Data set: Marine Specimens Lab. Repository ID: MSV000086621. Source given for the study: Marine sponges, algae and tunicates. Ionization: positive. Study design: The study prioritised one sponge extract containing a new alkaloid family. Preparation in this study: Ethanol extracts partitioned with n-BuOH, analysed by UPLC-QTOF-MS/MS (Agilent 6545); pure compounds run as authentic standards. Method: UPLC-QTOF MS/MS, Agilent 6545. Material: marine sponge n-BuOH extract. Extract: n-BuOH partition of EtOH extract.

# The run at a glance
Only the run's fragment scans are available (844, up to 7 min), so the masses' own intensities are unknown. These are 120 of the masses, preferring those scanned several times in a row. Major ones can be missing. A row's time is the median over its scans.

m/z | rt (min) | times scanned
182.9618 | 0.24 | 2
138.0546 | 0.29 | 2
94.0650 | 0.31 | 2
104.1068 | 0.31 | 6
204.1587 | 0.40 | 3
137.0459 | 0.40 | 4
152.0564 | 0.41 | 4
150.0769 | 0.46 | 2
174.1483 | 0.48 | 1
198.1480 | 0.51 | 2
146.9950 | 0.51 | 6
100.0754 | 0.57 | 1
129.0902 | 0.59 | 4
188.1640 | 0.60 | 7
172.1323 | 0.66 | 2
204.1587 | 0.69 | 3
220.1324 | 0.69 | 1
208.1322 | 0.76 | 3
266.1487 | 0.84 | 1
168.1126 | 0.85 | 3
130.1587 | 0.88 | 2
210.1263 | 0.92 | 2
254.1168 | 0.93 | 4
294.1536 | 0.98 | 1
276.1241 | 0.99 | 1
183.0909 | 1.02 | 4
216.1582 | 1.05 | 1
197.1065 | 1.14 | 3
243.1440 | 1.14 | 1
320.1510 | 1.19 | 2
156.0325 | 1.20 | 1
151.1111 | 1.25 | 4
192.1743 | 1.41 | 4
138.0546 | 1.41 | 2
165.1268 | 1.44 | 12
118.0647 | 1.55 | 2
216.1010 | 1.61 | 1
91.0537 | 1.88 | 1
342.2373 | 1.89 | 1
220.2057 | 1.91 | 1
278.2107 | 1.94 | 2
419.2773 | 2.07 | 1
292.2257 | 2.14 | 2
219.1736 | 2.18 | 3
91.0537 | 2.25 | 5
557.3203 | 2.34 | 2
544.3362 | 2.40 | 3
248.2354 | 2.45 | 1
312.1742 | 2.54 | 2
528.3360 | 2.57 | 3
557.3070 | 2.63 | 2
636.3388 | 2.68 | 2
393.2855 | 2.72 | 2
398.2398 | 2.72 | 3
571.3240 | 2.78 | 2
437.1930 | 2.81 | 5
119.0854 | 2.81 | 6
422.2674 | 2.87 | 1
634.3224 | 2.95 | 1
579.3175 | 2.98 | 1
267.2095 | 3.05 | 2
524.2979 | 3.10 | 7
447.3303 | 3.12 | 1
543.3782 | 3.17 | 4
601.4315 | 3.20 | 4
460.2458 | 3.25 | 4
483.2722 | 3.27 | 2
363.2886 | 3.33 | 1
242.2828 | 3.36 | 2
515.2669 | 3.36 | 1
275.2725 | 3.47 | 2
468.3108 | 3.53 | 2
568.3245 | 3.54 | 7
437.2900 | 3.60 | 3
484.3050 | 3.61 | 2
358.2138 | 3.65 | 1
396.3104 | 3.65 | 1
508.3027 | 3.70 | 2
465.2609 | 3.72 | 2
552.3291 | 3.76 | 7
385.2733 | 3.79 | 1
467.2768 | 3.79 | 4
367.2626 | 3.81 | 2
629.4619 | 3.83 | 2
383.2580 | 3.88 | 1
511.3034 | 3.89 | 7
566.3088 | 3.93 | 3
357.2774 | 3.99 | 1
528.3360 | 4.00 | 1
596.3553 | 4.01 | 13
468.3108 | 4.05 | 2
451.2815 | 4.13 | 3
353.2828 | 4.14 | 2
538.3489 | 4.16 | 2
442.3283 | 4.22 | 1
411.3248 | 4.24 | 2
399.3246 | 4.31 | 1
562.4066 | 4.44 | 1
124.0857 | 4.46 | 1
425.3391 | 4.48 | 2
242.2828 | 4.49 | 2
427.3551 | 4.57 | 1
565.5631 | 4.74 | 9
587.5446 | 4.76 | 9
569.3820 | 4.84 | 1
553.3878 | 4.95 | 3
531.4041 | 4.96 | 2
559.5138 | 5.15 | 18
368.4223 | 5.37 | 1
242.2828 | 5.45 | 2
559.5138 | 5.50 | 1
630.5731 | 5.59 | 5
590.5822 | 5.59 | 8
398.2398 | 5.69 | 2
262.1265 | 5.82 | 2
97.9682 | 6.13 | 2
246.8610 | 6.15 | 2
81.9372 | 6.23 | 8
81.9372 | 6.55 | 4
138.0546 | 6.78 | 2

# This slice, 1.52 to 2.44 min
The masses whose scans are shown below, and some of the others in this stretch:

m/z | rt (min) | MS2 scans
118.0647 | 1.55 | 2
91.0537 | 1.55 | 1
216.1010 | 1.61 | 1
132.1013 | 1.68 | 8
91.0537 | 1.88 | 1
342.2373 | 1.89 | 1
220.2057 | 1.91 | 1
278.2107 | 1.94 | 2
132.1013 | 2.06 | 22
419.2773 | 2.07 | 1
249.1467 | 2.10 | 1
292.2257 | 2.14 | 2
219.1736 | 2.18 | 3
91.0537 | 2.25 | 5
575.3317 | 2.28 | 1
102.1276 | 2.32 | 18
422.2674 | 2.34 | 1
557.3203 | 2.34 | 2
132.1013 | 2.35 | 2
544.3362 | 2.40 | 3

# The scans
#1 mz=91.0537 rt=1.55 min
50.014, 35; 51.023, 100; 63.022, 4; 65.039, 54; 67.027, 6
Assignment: Tentative composition C7H7+. A better scan would help confirm this.
Peak assignments:
- 51.023 = C4H3+ loss of C3H4
- 65.039 = C5H5+ loss of C2H2

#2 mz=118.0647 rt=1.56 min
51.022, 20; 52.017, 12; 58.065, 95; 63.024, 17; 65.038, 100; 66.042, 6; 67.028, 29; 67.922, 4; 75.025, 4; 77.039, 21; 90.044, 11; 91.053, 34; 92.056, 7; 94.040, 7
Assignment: Composition C8H8N+; not identified further. Likely class: Indoles and derivatives.
Peak assignments:
- 51.022 = C4H3+ loss of C4H5N
- 52.017 = C3H2N+ loss of C5H6
- 63.024 = C5H3+ loss of C3H5N
- 65.038 = C5H5+ loss of C3H3N
- 77.039 = C6H5+ loss of C2H3N
- 91.053 = C7H7+ loss of HCN

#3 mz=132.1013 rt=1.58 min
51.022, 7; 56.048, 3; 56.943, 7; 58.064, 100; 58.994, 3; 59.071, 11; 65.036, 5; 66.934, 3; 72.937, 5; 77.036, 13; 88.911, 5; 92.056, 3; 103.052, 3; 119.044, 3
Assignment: Composition C6H14NO2+; not identified further. Likely class: Carboxylic acids and derivatives. A better scan would help confirm this.
Peak assignments:
- 51.022 = C4H3+
- 58.064 = C3H8N+ loss of C3H6O2

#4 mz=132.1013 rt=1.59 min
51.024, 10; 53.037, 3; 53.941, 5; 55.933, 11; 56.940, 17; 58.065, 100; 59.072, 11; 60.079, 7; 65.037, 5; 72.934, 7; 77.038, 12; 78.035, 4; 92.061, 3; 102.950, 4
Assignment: Ion C6H14NO2+, likely [M+H]+ of C6H13NO2; structure open. Likely class: Carboxylic acids and derivatives.
Peak assignments:
- 51.024 = C4H3+
- 58.065 = C3H8N+ loss of C3H6O2
- 65.037 = C5H5+

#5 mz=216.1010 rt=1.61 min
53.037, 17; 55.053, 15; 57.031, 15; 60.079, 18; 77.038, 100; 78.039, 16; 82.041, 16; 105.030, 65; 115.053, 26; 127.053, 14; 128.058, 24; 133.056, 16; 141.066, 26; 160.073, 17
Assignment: Tentative composition C13H14NO2+. Some main peaks are unassigned, so the spectrum may be mixed.

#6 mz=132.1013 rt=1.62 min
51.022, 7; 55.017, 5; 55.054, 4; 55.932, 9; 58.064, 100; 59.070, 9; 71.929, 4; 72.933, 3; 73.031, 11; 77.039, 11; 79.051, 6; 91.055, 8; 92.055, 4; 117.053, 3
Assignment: Composition C6H14NO2+; not identified further. A better scan would help confirm this.
Peak assignments:
- 51.022 = C4H3+
- 55.017 = C3H3O+
- 58.064 = C3H8N+ loss of C3H6O2

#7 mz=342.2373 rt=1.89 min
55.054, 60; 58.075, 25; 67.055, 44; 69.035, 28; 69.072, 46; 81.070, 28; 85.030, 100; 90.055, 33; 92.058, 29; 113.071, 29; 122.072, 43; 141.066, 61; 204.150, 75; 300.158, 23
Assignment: Small ions: 113.071 C5H9N2O+, 90.055 C3H8NO2+, 81.070 C6H9+, 67.055 C5H7+, 55.054 C4H7+. Formula: undetermined. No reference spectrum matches.

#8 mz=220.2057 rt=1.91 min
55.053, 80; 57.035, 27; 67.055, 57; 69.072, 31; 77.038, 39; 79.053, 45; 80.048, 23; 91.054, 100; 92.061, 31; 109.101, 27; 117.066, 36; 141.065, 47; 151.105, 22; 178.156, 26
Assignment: Tentative composition C15H26N+.
Peak assignments:
- 55.053 = C4H7+ loss of C11H19N
- 67.055 = C5H7+ loss of C10H19N
- 77.038 = C6H5+ loss of C9H21N
- 79.053 = C6H7+ loss of C9H19N
- 80.048 = C5H6N+ loss of C10H20
- 91.054 = C7H7+ loss of C8H19N
- 109.101 = C8H13+ loss of C7H13N

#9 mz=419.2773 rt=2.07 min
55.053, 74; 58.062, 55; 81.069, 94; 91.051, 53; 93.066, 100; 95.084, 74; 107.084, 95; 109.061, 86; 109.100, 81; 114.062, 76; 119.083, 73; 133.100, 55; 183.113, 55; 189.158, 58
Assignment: Tentative composition C25H39O5+. Some main peaks are unassigned, so the spectrum may be mixed.

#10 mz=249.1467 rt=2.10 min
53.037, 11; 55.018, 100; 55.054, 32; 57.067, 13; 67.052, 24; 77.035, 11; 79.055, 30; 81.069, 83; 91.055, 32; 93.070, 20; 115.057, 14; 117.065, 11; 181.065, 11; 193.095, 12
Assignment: Composition C15H21O3+; not identified further.
Peak assignments:
- 55.018 = C3H3O+ loss of C12H18O2
- 55.054 = C4H7+ loss of C11H14O3
- 79.055 = C6H7+ loss of C9H14O3
- 81.069 = C6H9+ loss of C9H12O3
- 91.055 = C7H7+ loss of C8H14O3
- 93.070 = C7H9+ loss of C8H12O3

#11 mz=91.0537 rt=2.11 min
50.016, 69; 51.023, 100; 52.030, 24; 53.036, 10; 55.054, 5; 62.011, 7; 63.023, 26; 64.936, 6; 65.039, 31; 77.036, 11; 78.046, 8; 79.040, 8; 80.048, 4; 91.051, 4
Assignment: Composition C7H7+; not identified further.
Peak assignments:
- 51.023 = C4H3+ loss of C3H4
- 63.023 = C5H3+ loss of C2H4
- 65.039 = C5H5+ loss of C2H2

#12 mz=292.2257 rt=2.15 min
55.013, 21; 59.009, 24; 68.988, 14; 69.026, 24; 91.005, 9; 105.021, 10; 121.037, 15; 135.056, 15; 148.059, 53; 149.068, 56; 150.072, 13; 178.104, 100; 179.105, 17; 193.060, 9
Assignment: Tentative composition C18H30NO2+. A better scan would help confirm this. Some main peaks are unassigned, so the spectrum may be mixed.

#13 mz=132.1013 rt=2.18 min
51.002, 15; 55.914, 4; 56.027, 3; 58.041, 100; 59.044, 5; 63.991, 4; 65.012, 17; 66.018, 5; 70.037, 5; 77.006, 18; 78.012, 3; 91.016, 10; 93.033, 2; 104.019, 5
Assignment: Composition C6H14NO2+; not identified further. A better scan would help confirm this.

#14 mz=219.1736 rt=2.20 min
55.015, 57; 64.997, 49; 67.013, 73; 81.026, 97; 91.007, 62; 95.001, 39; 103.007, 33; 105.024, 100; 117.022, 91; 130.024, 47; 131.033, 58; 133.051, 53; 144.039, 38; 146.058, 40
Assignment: Tentative composition C15H23O+. A better scan would help confirm this. Some main peaks are unassigned, so the spectrum may be mixed.

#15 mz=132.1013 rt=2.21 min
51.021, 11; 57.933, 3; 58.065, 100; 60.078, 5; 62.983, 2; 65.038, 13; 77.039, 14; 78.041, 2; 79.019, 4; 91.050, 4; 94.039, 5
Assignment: Composition C6H14NO2+; not identified further. A better scan would help confirm this.
Peak assignments:
- 51.021 = C4H3+
- 58.065 = C3H8N+ loss of C3H6O2
- 65.038 = C5H5+
Possible structures (probability):
- (3-hydroxy-2-oxopropyl)-trimethylazanium, C[N+](C)(C)CC(=O)CO as [M]+: 4%
- Alanine betaine, CC(C(=O)[O-])[N+](C)(C)C as [M]+: 4%
- (2-methoxy-2-oxoethyl)-trimethylazanium, COC(=O)C[N+](C)(C)C as [M]+: 3%
- not listed: 89%

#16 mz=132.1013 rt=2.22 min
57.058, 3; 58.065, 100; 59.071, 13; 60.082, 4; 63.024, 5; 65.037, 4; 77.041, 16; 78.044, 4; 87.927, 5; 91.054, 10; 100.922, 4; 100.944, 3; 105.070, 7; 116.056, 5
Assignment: Composition C6H14NO2+; not identified further. A better scan would help confirm this.
Peak assignments:
- 58.065 = C3H8N+ loss of C3H6O2
Possible structures (probability):
- Alanine betaine, CC(C(=O)[O-])[N+](C)(C)C as [M+H]+: 26%
- (2-methoxy-2-oxoethyl)-trimethylazanium, COC(=O)C[N+](C)(C)C as [M]+: 5%
- Beta-alanine betaine, C[N+](C)(C)CCC(=O)[O-] as [M+H]+: 4%
- (3-hydroxy-2-oxopropyl)-trimethylazanium, C[N+](C)(C)CC(=O)CO as [M]+: 3%
- not listed: 62%

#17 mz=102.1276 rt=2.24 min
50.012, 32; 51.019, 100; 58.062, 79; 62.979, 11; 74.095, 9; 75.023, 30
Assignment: Composition C6H16N+; not identified further. A better scan would help confirm this. Some main peaks are unassigned, so the spectrum may be mixed.

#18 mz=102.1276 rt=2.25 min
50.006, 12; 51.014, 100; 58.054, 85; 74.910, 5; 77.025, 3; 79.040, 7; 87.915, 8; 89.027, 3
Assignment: Tentative composition C6H16N+. Some main peaks are unassigned, so the spectrum may be mixed.

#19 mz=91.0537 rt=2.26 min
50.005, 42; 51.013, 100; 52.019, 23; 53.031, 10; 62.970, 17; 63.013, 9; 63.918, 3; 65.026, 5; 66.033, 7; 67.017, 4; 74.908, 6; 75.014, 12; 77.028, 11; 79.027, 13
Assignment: Tentative composition C7H7+. A better scan would help confirm this. Some main peaks are unassigned, so the spectrum may be mixed.

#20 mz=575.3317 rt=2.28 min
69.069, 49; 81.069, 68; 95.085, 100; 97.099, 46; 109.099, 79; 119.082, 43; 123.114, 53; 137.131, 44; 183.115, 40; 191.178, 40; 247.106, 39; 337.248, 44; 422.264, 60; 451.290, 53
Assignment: Small ions: 69.069 C5H9+. Formula: undetermined. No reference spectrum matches.

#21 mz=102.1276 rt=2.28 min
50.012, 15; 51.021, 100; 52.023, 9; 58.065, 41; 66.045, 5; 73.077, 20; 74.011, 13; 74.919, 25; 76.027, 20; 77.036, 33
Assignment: Composition C6H16N+; not identified further. A better scan would help confirm this. Some main peaks are unassigned, so the spectrum may be mixed.

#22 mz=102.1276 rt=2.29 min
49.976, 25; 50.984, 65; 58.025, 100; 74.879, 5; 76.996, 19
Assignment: Tentative composition C6H16N+. Some main peaks are unassigned, so the spectrum may be mixed.

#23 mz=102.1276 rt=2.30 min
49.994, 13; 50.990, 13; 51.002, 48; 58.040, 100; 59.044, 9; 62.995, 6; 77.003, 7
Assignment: Composition C6H16N+; not identified further. Some main peaks are unassigned, so the spectrum may be mixed.

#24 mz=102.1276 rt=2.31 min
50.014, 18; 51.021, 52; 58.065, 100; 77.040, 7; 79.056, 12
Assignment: [M+H]+ of C6H15N, probably Triethylamine, CCN(CC)CC.
Peak assignments:
- 58.065 = C3H8N+ loss of C3H8
Possible structures for C6H15N [M+H]+ (probability):
- Triethylamine, CCN(CC)CC: 75%
- not listed: 25%

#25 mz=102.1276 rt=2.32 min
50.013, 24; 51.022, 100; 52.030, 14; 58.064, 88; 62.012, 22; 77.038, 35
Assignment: Ion C6H16N+, likely [M+H]+ of C6H15N; structure open.

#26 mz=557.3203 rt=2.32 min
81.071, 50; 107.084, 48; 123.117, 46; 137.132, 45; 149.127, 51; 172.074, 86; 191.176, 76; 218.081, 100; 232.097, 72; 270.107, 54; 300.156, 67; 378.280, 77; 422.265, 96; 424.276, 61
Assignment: Small ions: 149.127 C6H17N2O2+, 123.117 C9H15+, 81.071 C6H9+. Formula: undetermined. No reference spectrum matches.

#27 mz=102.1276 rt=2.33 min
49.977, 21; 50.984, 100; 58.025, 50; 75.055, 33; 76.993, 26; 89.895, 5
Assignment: Tentative composition C6H16N+. Some main peaks are unassigned, so the spectrum may be mixed.

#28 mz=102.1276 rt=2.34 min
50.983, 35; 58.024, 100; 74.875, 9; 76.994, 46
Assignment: Tentative composition C6H16N+. Some main peaks are unassigned, so the spectrum may be mixed.

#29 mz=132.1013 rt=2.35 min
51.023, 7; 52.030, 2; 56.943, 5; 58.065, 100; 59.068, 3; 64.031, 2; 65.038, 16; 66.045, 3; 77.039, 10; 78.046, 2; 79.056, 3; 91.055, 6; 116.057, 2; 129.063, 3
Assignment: Ion C6H14NO2+, likely [M+H]+ of C6H13NO2; structure open.
Peak assignments:
- 51.023 = C4H3+
- 58.065 = C3H8N+ loss of C3H6O2
- 65.038 = C5H5+
Possible structures (probability):
- Alanine betaine, CC(C(=O)[O-])[N+](C)(C)C as [M+H]+: 32%
- (2-methoxy-2-oxoethyl)-trimethylazanium, COC(=O)C[N+](C)(C)C as [M]+: 7%
- Beta-alanine betaine, C[N+](C)(C)CCC(=O)[O-] as [M+H]+: 4%
- (3-hydroxy-2-oxopropyl)-trimethylazanium, C[N+](C)(C)CC(=O)CO as [M]+: 4%
- not listed: 53%

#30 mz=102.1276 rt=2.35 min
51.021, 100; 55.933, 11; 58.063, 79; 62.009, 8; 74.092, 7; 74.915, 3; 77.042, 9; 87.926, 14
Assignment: Composition C6H16N+; not identified further. A better scan would help confirm this. Some main peaks are unassigned, so the spectrum may be mixed.

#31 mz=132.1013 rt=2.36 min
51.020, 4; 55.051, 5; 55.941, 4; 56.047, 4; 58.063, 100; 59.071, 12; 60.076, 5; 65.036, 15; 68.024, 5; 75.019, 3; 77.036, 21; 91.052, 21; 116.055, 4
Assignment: Tentative composition C6H14NO2+. A better scan would help confirm this. Some main peaks are unassigned, so the spectrum may be mixed.

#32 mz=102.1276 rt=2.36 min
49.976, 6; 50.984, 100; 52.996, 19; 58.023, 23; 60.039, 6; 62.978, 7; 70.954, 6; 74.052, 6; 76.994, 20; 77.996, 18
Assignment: Tentative composition C6H16N+. Some main peaks are unassigned, so the spectrum may be mixed.

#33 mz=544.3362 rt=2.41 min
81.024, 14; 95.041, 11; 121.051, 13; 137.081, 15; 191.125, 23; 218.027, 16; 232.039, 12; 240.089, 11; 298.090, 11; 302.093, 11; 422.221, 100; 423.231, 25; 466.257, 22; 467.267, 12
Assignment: Composition C28H51NO7P+; not identified further. A better scan would help confirm this. Some main peaks are unassigned, so the spectrum may be mixed.

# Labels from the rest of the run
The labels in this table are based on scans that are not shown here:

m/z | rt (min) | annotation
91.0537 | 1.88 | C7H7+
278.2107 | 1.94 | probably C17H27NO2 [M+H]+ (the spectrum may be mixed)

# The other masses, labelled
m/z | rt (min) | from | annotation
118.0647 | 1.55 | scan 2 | C8H8N+
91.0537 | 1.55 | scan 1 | tentatively C7H7+
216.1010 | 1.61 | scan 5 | tentatively C13H14NO2+ (the spectrum may be mixed)
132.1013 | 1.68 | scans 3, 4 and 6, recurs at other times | probably C6H13NO2 [M+H]+ (perhaps background, or a peak's tail)
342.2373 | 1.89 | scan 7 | unknown
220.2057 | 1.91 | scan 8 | tentatively C15H26N+
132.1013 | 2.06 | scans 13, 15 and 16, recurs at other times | probably C6H14NO2+ (perhaps background, or a peak's tail)
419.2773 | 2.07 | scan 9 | tentatively C25H39O5+ (the spectrum may be mixed)
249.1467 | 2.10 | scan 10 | C15H21O3+
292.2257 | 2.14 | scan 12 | tentatively C18H30NO2+ (the spectrum may be mixed)
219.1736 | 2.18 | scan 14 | tentatively C15H23O+ (the spectrum may be mixed)
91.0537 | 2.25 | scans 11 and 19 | C7H7+
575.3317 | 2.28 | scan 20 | unknown
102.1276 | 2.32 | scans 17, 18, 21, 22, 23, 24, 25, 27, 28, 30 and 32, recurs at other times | likely Triethylamine, C6H15N [M+H]+, usually a lab contaminant (perhaps background, or a peak's tail)
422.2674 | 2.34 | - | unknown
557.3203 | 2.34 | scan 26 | unknown
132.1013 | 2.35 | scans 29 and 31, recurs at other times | probably C6H13NO2 [M+H]+ (perhaps background, or a peak's tail)
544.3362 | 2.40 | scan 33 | probably C28H51NO7P+ (the spectrum may be mixed)